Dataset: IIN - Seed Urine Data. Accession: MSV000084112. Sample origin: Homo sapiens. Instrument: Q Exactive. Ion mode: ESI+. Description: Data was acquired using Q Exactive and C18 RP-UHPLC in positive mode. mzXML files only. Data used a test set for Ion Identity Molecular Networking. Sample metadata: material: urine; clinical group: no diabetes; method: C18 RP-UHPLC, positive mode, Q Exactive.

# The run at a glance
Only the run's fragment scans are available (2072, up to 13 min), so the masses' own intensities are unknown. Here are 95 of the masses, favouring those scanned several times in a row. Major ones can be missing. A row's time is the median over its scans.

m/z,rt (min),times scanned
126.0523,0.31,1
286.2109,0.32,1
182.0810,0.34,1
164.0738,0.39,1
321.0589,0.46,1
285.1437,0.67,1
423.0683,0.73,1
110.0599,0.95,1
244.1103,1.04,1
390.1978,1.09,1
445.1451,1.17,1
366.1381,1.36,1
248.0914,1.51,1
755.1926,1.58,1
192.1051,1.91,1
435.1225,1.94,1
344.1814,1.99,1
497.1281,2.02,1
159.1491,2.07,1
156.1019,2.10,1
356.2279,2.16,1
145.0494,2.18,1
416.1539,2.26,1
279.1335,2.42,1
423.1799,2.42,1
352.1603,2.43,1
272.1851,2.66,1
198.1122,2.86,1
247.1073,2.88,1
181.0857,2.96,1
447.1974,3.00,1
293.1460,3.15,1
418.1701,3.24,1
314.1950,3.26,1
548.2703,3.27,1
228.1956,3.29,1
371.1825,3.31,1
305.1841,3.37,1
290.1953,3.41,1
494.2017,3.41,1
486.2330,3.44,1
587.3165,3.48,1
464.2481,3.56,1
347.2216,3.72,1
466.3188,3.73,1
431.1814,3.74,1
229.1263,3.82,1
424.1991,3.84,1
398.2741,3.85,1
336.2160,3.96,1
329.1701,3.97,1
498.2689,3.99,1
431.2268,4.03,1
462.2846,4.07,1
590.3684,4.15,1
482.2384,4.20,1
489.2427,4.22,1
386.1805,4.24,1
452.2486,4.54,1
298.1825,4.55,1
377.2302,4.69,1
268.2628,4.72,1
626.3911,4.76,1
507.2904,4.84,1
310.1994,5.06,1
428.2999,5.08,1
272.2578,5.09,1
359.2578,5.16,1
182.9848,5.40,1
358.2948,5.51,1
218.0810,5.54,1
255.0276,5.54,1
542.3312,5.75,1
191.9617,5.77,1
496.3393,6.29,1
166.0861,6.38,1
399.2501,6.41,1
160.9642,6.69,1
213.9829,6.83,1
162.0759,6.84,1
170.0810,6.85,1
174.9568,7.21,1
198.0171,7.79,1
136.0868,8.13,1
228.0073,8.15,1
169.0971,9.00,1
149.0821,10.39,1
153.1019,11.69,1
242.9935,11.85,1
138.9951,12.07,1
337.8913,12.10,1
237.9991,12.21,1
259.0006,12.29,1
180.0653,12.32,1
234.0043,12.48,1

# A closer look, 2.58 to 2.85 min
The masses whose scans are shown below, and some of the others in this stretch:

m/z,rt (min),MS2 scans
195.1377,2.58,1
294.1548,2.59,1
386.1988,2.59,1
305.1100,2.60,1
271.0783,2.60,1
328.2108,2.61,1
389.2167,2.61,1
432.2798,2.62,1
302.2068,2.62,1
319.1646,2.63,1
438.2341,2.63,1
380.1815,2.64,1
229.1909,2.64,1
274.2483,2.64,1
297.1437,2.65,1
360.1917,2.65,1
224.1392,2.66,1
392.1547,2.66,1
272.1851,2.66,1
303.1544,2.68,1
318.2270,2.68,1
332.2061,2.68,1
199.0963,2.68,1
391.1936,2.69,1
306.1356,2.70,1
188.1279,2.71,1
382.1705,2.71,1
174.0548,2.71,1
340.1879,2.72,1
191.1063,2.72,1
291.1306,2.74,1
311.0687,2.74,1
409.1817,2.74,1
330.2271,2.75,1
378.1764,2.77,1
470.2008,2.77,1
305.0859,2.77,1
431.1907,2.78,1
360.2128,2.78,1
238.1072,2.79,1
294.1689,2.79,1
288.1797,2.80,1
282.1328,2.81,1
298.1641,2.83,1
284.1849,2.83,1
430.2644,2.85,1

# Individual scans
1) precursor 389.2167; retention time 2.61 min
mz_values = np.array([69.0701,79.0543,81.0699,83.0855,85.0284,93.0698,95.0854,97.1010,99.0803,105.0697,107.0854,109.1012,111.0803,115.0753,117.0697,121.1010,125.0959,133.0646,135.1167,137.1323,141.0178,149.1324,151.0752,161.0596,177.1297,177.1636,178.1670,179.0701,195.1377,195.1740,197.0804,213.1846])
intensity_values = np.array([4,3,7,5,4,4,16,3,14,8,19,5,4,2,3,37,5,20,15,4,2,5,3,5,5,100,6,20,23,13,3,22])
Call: C19H33O8+; most likely C19H32O8 as [M+H]+. No structure assigned. Confidence 0.84.
Peak assignments: 213.1846 C13H25O2+; 195.1740 C13H23O+; 195.1377 C12H19O2+; 179.0701 C10H11O3+; 177.1636 C13H21+; 161.0596 C10H9O2+; 149.1324 C11H17+; 137.1323 C10H17+; 135.1167 C10H15+; 133.0646 C9H9O+; 125.0959 C8H13O+; 121.1010 C9H13+; 109.1012 C8H13+; 107.0854 C8H11+; 105.0697 C8H9+; 99.0803 C6H11O+; 95.0854 C7H11+; 93.0698 C7H9+; 83.0855 C6H11+; 81.0699 C6H9+; 69.0701 C5H9+

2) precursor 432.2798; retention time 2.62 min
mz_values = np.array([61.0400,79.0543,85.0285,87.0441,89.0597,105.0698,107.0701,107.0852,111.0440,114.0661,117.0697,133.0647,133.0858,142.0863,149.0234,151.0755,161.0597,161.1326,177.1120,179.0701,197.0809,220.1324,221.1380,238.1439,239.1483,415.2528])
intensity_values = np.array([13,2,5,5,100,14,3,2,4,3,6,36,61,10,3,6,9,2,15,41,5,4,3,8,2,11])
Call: [M+NH4]+ of C18H38O10, probably Nonaethylene glycol, OCCOCCOCCOCCOCCOCCOCCOCCOCCO. Confidence 0.75. Class: Organooxygen compounds.
Peak assignments: 415.2528 C18H39O10+ loss of NH3; 197.0809 C10H13O4+; 179.0701 C10H11O3+; 177.1120 C8H17O4+ from *CCOCCOCCOCCO; 161.0597 C10H9O2+; 151.0755 C9H11O2+; 133.0858 C6H13O3+ from *CCOCCOCCO; 133.0647 C9H9O+; 117.0697 C9H9+; 105.0698 C8H9+; 89.0597 C4H9O2+ from *CCOCCO; 87.0441 C4H7O2+; 85.0285 C4H5O2+
Possible structures for C18H38O10 [M+NH4]+ (probability): Nonaethylene glycol, OCCOCCOCCOCCOCCOCCOCCOCCOCCO, p=0.75; other, p=0.25

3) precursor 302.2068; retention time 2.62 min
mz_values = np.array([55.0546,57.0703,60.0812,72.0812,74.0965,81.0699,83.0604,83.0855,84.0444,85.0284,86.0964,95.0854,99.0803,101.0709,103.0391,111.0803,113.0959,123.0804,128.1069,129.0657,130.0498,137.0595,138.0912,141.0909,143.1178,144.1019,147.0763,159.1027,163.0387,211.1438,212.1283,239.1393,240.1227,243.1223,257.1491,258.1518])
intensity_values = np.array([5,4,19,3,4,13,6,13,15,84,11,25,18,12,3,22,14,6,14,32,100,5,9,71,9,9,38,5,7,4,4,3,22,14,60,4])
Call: Best ion formula, uncertain: C14H28N3O4+. This spectrum alone may not be enough to confirm it. Confidence 0.69.
Peak assignments: 257.1491 C12H21N2O4+ loss of C2H7N; 212.1283 C11H18NO3+ loss of C3H10N2O; 211.1438 C11H19N2O2+ loss of C3H9NO2; 163.0387 C9H7O3+; 147.0763 C5H11N2O3+; 144.1019 C7H14NO2+; 143.1178 C7H15N2O+; 141.0909 C8H13O2+; 138.0912 C8H12NO+; 137.0595 C8H9O2+; 130.0498 C5H8NO3+; 129.0657 C5H9N2O2+; 128.1069 C7H14NO+; 123.0804 C8H11O+; 113.0959 C7H13O+; 111.0803 C7H11O+; 101.0709 C4H9N2O+; 99.0803 C6H11O+; 95.0854 C7H11+; 86.0964 C5H12N+; 85.0284 C4H5O2+; 84.0444 C4H6NO+; 83.0855 C6H11+; 83.0604 C4H7N2+; 81.0699 C6H9+; 60.0812 C3H10N+; 55.0546 C4H7+

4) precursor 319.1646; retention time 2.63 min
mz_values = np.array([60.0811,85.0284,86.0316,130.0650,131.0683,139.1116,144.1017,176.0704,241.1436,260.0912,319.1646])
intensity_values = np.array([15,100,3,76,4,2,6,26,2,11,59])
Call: [M+H]+ of C17H22N2O4, probably C[N+](C)(C)CC(CC(=O)[O-])OC(=O)Cc1c[nH]c2ccccc12. Confidence 0.72.
Peak assignments: 319.1646 precursor; 260.0912 C14H14NO4+ loss of C3H9N; 176.0704 C10H10NO2+ from *OC(=O)Cc1c[nH]c2ccccc12; 144.1017 C7H14NO2+ from *C(CC(=O)[O-])C[N+](C)(C)C; 130.0650 C9H8N+ indolylmethyl (quinolinium); 85.0284 C4H5O2+ acylcarnitine marker; 60.0811 C3H10N+ protonated trimethylamine
Possible structures for C17H22N2O4 [M+H]+ (probability): C[N+](C)(C)CC(CC(=O)[O-])OC(=O)Cc1c[nH]c2ccccc12, p=0.72; other, p=0.28

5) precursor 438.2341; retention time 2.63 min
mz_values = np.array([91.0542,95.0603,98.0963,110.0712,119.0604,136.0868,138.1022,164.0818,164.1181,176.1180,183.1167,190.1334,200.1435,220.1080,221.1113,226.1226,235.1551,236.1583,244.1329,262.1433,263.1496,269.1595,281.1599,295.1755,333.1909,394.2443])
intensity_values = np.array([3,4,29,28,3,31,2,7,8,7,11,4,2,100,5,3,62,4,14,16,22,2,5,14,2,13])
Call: Losses from the precursor: CO2 to 394.2443, C8H13NO5 to 235.1551. Low-mass fragments fit 164.1181 C9H14N3+, 136.0868 C7H10N3+, 110.0712 C5H8N3+, 98.0963 C6H12N+. Often a marker: 110.0712 (histidine immonium); isomers are possible. Candidate ion formulas, none certain: C20H32N5O6+ 0.18.

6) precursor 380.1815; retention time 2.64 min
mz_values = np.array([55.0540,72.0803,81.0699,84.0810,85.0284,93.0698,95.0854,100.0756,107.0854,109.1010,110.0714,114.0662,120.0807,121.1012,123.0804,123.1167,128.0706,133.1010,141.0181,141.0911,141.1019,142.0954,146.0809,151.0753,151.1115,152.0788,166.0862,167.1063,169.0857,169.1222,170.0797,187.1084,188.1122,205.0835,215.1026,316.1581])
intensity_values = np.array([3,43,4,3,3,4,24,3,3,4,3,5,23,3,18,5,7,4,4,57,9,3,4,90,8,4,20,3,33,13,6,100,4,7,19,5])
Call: [M+H]+ of C18H25N3O6; a weak lead is Asp-Val-Phe, CC(C)C(NC(=O)C(N)CC(=O)O)C(=O)NC(Cc1ccccc1)C(=O)O or something close to it. Confidence 0.52.
Peak assignments: 215.1026 C9H15N2O4+; 187.1084 C8H15N2O3+; 169.1222 C10H17O2+; 169.0857 C9H13O3+; 166.0862 C9H12NO2+; 151.1115 C10H15O+; 151.0753 C9H11O2+; 141.1019 C7H13N2O+; 141.0911 C8H13O2+; 128.0706 C6H10NO2+; 123.1167 C9H15+; 123.0804 C8H11O+; 120.0807 C8H10N+; 114.0662 C4H8N3O+; 109.1010 C8H13+; 95.0854 C7H11+; 93.0698 C7H9+; 81.0699 C6H9+; 72.0803 C4H10N+
Possible structures for C18H25N3O6 [M+H]+ (probability): Asp-Val-Phe, CC(C)C(NC(=O)C(N)CC(=O)O)C(=O)NC(Cc1ccccc1)C(=O)O, p=0.29; other, p=0.71

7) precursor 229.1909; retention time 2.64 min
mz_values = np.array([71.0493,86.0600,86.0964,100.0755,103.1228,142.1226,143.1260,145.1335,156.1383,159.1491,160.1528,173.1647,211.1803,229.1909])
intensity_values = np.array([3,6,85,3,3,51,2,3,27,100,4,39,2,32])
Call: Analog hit: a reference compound | CCC(=O)NCCCCCNC(C)=O | [M+H]+ | delta +28.0313 | +C2H4. So [M+H]+ of C12H24N2O2. The formula is firmer than the structure.
Peak assignments: 229.1909 precursor; 211.1803 C12H23N2O+ loss of H2O; 173.1647 C9H21N2O+ loss of C3H4O; 159.1491 C8H19N2O+ loss of C4H6O; 156.1383 C9H18NO+ loss of C3H7NO; 145.1335 C7H17N2O+ loss of C5H8O; 142.1226 C8H16NO+ loss of C4H9NO; 103.1228 C5H15N2+; 100.0755 C5H10NO+; 86.0964 C5H12N+; 86.0600 C4H8NO+

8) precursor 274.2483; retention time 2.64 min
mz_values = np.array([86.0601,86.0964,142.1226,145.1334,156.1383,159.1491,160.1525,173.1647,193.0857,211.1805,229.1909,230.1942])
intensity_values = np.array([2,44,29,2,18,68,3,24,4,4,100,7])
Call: Best ion formula, uncertain: C14H32N3O2+. Confidence 0.83.
Peak assignments: 229.1909 C12H25N2O2+ loss of C2H7N; 173.1647 C9H21N2O+; 159.1491 C8H19N2O+; 156.1383 C9H18NO+; 142.1226 C8H16NO+; 86.0964 C5H12N+

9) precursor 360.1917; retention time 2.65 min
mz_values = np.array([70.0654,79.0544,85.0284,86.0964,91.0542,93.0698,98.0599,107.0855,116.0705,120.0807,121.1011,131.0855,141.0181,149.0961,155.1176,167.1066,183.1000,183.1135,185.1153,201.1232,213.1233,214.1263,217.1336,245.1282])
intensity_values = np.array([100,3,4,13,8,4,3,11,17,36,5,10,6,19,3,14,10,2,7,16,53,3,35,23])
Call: [M+H]+ of C19H25N3O4; probably Phe-Pro-Pro, NC(Cc1ccccc1)C(=O)N1CCCC1C(=O)N1CCCC1C(=O)O or a near isomer. Confidence 0.75. Class: Polypeptides.
Peak assignments: 245.1282 C14H17N2O2+; 217.1336 C13H17N2O+; 213.1233 C10H17N2O3+; 201.1232 C9H17N2O3+; 183.1000 C8H13N3O2+•; 167.1066 C10H15O2+; 149.0961 C10H13O+; 141.0181 C6H5O4+; 131.0855 C10H11+; 121.1011 C9H13+; 120.0807 C8H10N+; 116.0705 C5H10NO2+; 107.0855 C8H11+; 91.0542 C7H7+; 86.0964 C5H12N+; 85.0284 C4H5O2+; 70.0654 C4H8N+

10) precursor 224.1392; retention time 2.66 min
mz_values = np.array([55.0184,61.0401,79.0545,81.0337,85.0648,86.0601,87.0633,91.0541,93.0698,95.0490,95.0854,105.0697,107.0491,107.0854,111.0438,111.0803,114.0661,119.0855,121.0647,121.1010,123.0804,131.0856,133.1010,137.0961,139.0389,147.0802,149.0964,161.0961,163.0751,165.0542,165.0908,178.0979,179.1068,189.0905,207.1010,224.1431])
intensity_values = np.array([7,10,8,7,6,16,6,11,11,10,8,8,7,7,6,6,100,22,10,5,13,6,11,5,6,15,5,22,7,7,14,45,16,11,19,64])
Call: Losses from the precursor: C2H6O to 178.0979. Candidate ion formulas, none certain: C11H18N3O2+ 0.57. Under C11H18N3O2+: fragment formulas: 178.0979 C9H12N3O+, 165.0908 C10H13O2+, 163.0751 C10H11O2+, 149.0964 C10H13O+, 147.0802 C10H11O+, 137.0961 C9H13O+, 133.1010 C10H13+, 131.0856 C10H11+, 123.0804 C8H11O+, 121.1010 C9H13+, 121.0647 C8H9O+, 119.0855 C9H11+, 114.0661 C4H8N3O+, 111.0803 C7H11O+, 111.0438 C6H7O2+, 107.0854 C8H11+, 107.0491 C7H7O+, 105.0697 C8H9+, 95.0854 C7H11+, 95.0490 C6H7O+, 93.0698 C7H9+, 91.0541 C7H7+, 86.0601 C4H8NO+, 85.0648 C5H9O+, 81.0337 C5H5O+, 79.0545 C6H7+, 55.0184 C3H3O+.

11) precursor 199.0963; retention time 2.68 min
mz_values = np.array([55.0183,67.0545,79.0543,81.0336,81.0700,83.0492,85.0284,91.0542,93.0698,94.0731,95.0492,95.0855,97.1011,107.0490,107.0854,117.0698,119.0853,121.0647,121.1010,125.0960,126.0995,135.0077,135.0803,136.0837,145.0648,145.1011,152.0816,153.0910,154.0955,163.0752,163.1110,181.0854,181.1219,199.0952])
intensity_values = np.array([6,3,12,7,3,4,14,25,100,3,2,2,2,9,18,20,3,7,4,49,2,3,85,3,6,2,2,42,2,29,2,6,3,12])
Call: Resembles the [M+H]+ spectrum of Alyxialactone (CC1C(O)CC2C(CO)C(=O)OCC12, m/z 201.1121); the precursor differs by -H2. So [M+H]+ of C10H14O4. The link is tentative.
Peak assignments: 199.0952 precursor; 181.0854 C10H13O3+ loss of H2O; 163.0752 C10H11O2+ loss of 2 H2O; 153.0910 C9H13O2+ loss of CH2O2; 145.0648 C10H9O+ loss of 3 H2O; 135.0803 C9H11O+ loss of CH2O2 + H2O; 125.0960 C8H13O+ loss of C2H2O3; 121.1010 C9H13+ loss of CH2O4; 121.0647 C8H9O+ loss of C2H6O3; 119.0853 C9H11+ loss of CH4O4; 117.0698 C9H9+; 107.0854 C8H11+ loss of C2H4O4; 107.0490 C7H7O+ loss of C3H8O3; 95.0855 C7H11+; 93.0698 C7H9+; 91.0542 C7H7+; 81.0700 C6H9+; 79.0543 C6H7+

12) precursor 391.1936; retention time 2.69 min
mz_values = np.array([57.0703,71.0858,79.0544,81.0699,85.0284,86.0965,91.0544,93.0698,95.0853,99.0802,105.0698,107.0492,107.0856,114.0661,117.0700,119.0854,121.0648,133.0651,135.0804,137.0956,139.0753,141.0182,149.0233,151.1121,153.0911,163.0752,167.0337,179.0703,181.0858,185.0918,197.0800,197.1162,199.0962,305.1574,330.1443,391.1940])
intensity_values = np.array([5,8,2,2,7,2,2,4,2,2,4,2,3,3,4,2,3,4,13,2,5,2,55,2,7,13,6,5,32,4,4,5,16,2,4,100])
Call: Best ion formula, uncertain: C16H32NaO9+. This ion alone may not settle the call. Confidence 0.52.
Peak assignments: 391.1940 precursor; 199.0962 C10H15O4+; 197.1162 C11H17O3+; 197.0800 C10H13O4+; 181.0858 C10H13O3+; 179.0703 C10H11O3+; 167.0337 C8H7O4+; 163.0752 C10H11O2+; 153.0911 C9H13O2+; 149.0233 C8H5O3+; 139.0753 C8H11O2+; 135.0804 C9H11O+; 133.0651 C9H9O+; 121.0648 C8H9O+; 119.0854 C9H11+; 117.0700 C9H9+; 107.0856 C8H11+; 105.0698 C8H9+; 95.0853 C7H11+; 93.0698 C7H9+; 85.0284 C4H5O2+; 81.0699 C6H9+; 71.0858 C5H11+; 57.0703 C4H9+

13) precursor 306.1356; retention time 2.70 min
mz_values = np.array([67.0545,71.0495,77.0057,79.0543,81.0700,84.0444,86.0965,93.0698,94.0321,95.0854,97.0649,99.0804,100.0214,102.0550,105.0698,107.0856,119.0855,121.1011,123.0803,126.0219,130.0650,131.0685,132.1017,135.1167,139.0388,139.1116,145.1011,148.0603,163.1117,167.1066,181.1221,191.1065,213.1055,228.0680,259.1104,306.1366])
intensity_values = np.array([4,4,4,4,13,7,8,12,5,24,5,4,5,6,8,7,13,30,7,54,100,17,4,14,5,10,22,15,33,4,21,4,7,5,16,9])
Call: Best ion formula, uncertain: C13H24NO5S+. A better scan would help confirm this. Confidence 0.57.
Peak assignments: 306.1366 precursor; 228.0680 C10H14NO3S+; 181.1221 C11H17O2+; 167.1066 C10H15O2+; 163.1117 C11H15O+; 148.0603 C5H10NO4+; 145.1011 C11H13+; 139.1116 C9H15O+; 139.0388 C7H7O3+; 135.1167 C10H15+; 130.0650 C9H8N+; 126.0219 C2H8NO3S+; 123.0803 C8H11O+; 121.1011 C9H13+; 119.0855 C9H11+; 107.0856 C8H11+; 105.0698 C8H9+; 102.0550 C4H8NO2+; 100.0214 C4H6NS+; 99.0804 C6H11O+; 97.0649 C6H9O+; 95.0854 C7H11+; 94.0321 C2H8NOS+; 93.0698 C7H9+; 86.0965 C5H12N+; 84.0444 C4H6NO+; 81.0700 C6H9+; 79.0543 C6H7+; 67.0545 C5H7+

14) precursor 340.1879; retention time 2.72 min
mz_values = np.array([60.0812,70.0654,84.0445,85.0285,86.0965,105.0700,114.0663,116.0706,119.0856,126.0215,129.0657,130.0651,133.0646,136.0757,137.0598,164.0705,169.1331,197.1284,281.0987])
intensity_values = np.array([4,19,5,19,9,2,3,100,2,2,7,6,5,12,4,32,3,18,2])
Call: [M+H]+ of C16H25N3O5; a weak lead is CCC(C)C(NC(=O)C1CCC(=O)N1)C(=O)N1CCCC1C(=O)O or something close to it. Confidence 0.55.
Peak assignments: 197.1284 C10H17N2O2+; 164.0705 C9H10NO2+; 137.0598 C8H9O2+; 136.0757 C8H10NO+; 133.0646 C9H9O+; 130.0651 C9H8N+; 129.0657 C5H9N2O2+; 116.0706 C5H10NO2+; 86.0965 C5H12N+; 85.0285 C4H5O2+; 84.0445 C4H6NO+; 70.0654 C4H8N+; 60.0812 C3H10N+

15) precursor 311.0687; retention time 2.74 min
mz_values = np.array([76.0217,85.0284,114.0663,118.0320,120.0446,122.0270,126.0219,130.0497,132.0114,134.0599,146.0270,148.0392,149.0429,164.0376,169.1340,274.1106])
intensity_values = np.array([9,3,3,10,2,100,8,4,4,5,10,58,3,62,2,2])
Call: C13H15N2O5S+; most likely C13H14N2O5S as [M+H]+. No structure assigned. Confidence 0.97. Class: Carboxylic acids and derivatives.
Peak assignments: 164.0376 C5H10NO3S+; 148.0392 C8H6NO2+; 146.0270 C5H8NO2S+; 134.0599 C8H8NO+; 130.0497 C5H8NO3+; 126.0219 C2H8NO3S+; 122.0270 C3H8NO2S+; 118.0320 C4H8NOS+; 76.0217 C2H6NS+

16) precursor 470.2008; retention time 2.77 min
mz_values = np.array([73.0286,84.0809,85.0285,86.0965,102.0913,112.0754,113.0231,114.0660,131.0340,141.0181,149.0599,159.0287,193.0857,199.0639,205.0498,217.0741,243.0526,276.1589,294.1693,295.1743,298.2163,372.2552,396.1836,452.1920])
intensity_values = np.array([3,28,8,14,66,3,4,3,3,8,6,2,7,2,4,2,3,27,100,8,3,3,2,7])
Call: Best ion formula, uncertain: C22H32NO10+. Confidence 0.66.
Peak assignments: 452.1920 C22H30NO9+ loss of H2O; 294.1693 C16H24NO4+; 276.1589 C16H22NO3+; 193.0857 C11H13O3+; 149.0599 C9H9O2+; 141.0181 C6H5O4+; 113.0231 C5H5O3+; 102.0913 C5H12NO+; 86.0965 C5H12N+; 85.0285 C4H5O2+; 84.0809 C5H10N+

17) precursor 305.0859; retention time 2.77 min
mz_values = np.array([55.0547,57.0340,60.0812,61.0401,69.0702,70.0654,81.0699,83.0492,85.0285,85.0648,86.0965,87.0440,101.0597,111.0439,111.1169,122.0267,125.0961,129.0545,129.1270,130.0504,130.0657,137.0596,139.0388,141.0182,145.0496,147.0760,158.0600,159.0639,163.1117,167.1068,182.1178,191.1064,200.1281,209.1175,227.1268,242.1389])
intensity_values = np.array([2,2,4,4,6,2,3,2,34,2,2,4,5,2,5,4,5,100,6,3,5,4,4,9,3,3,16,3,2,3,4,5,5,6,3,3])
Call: C12H17O9+; most likely C12H16O9 as [M+H]+. No structure assigned. Confidence 0.79.
Peak assignments: 141.0182 C6H5O4+; 139.0388 C7H7O3+; 129.0545 C6H9O3+; 125.0961 C8H13O+; 111.1169 C8H15+; 101.0597 C5H9O2+; 85.0285 C4H5O2+; 69.0702 C5H9+

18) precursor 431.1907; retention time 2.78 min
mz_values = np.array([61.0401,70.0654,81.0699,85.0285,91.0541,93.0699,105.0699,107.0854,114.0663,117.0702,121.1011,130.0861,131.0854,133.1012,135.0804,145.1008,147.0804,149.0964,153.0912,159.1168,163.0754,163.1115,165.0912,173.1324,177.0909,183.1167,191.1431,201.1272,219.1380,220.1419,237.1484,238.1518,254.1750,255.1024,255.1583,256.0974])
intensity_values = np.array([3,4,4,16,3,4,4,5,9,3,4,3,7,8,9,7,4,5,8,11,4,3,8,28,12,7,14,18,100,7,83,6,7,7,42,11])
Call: C20H31O10+; most likely C20H30O10 as [M+H]+. No structure assigned. Confidence 0.96.
Peak assignments: 255.1583 C14H23O4+; 237.1484 C14H21O3+; 219.1380 C14H19O2+; 201.1272 C14H17O+; 191.1431 C13H19O+; 183.1167 C14H15+; 177.0909 C11H13O2+; 173.1324 C13H17+; 165.0912 C10H13O2+; 159.1168 C12H15+; 153.0912 C9H13O2+; 149.0964 C10H13O+; 147.0804 C10H11O+; 145.1008 C11H13+; 135.0804 C9H11O+; 133.1012 C10H13+; 131.0854 C10H11+; 121.1011 C9H13+; 107.0854 C8H11+; 93.0699 C7H9+; 85.0285 C4H5O2+

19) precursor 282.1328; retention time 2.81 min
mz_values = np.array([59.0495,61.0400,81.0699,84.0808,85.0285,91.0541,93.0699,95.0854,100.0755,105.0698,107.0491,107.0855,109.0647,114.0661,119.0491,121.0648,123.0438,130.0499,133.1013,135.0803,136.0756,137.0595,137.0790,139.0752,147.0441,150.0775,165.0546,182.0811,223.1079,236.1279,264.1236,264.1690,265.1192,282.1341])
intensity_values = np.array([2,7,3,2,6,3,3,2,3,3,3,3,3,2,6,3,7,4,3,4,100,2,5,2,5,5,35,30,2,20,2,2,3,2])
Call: C14H20NO5+; most likely C14H19NO5 as [M+H]+. No structure assigned. Confidence 0.99.
Peak assignments: 282.1341 precursor; 236.1279 C13H18NO3+ loss of CH2O2; 182.0811 C9H12NO3+; 165.0546 C9H9O3+; 147.0441 C9H7O2+; 136.0756 C8H10NO+; 135.0803 C9H11O+; 123.0438 C7H7O2+; 119.0491 C8H7O+; 85.0285 C4H5O2+
Possible structures for C14H19NO5 [M+H]+ (probability): CC(C)C(O)C(=O)NC(Cc1ccc(O)cc1)C(=O)O (in silico), p=0.11; other, p=0.89

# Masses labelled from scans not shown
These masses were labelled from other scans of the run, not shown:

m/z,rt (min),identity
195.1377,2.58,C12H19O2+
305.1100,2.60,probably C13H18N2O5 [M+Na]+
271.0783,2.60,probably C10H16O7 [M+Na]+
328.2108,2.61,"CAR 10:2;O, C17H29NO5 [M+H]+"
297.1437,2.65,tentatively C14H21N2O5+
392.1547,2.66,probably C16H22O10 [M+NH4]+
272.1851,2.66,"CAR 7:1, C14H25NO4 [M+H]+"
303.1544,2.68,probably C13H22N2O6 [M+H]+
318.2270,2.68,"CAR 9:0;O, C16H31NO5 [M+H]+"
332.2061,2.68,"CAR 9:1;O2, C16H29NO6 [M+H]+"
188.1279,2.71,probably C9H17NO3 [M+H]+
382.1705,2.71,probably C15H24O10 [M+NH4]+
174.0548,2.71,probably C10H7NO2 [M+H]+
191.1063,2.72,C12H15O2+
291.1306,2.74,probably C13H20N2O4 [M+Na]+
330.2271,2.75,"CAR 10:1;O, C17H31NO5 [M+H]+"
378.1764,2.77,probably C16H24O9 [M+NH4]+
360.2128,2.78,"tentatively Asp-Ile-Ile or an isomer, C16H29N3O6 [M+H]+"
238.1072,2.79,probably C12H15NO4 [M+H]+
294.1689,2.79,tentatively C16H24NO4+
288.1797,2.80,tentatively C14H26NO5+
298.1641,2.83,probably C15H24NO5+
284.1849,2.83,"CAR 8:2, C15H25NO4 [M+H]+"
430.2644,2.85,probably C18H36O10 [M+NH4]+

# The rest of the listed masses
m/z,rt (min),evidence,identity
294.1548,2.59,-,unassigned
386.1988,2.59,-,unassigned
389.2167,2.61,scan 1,probably C19H32O8 [M+H]+
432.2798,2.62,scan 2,"likely Nonaethylene glycol, C18H38O10 [M+NH4]+, usually a lab contaminant"
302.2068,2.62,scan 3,tentatively C14H28N3O4+
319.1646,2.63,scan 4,"likely C[N+](C)(C)CC(CC(=O)[O-])OC(=O)Cc1c[nH]c2ccccc12, C17H22N2O4 [M+H]+"
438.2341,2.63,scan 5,unassigned
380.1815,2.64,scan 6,"tentatively Asp-Val-Phe or an isomer, C18H25N3O6 [M+H]+"
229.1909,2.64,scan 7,probably C12H24N2O2 [M+H]+
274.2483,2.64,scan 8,tentatively C14H32N3O2+
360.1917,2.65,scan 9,"likely Phe-Pro-Pro or an isomer, C19H25N3O4 [M+H]+"
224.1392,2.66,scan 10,unassigned
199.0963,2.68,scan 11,probably C10H14O4 [M+H]+
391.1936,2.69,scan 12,tentatively C16H32NaO9+
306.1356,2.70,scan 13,tentatively C13H24NO5S+
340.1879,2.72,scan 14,"tentatively CCC(C)C(NC(=O)C1CCC(=O)N1)C(=O)N1CCCC1C(=O)O or an isomer, C16H25N3O5 [M+H]+"
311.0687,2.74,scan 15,probably C13H14N2O5S [M+H]+
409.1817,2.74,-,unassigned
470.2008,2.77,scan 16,tentatively C22H32NO10+
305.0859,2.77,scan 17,probably C12H16O9 [M+H]+
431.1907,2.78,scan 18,probably C20H30O10 [M+H]+
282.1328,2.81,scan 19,probably C14H19NO5 [M+H]+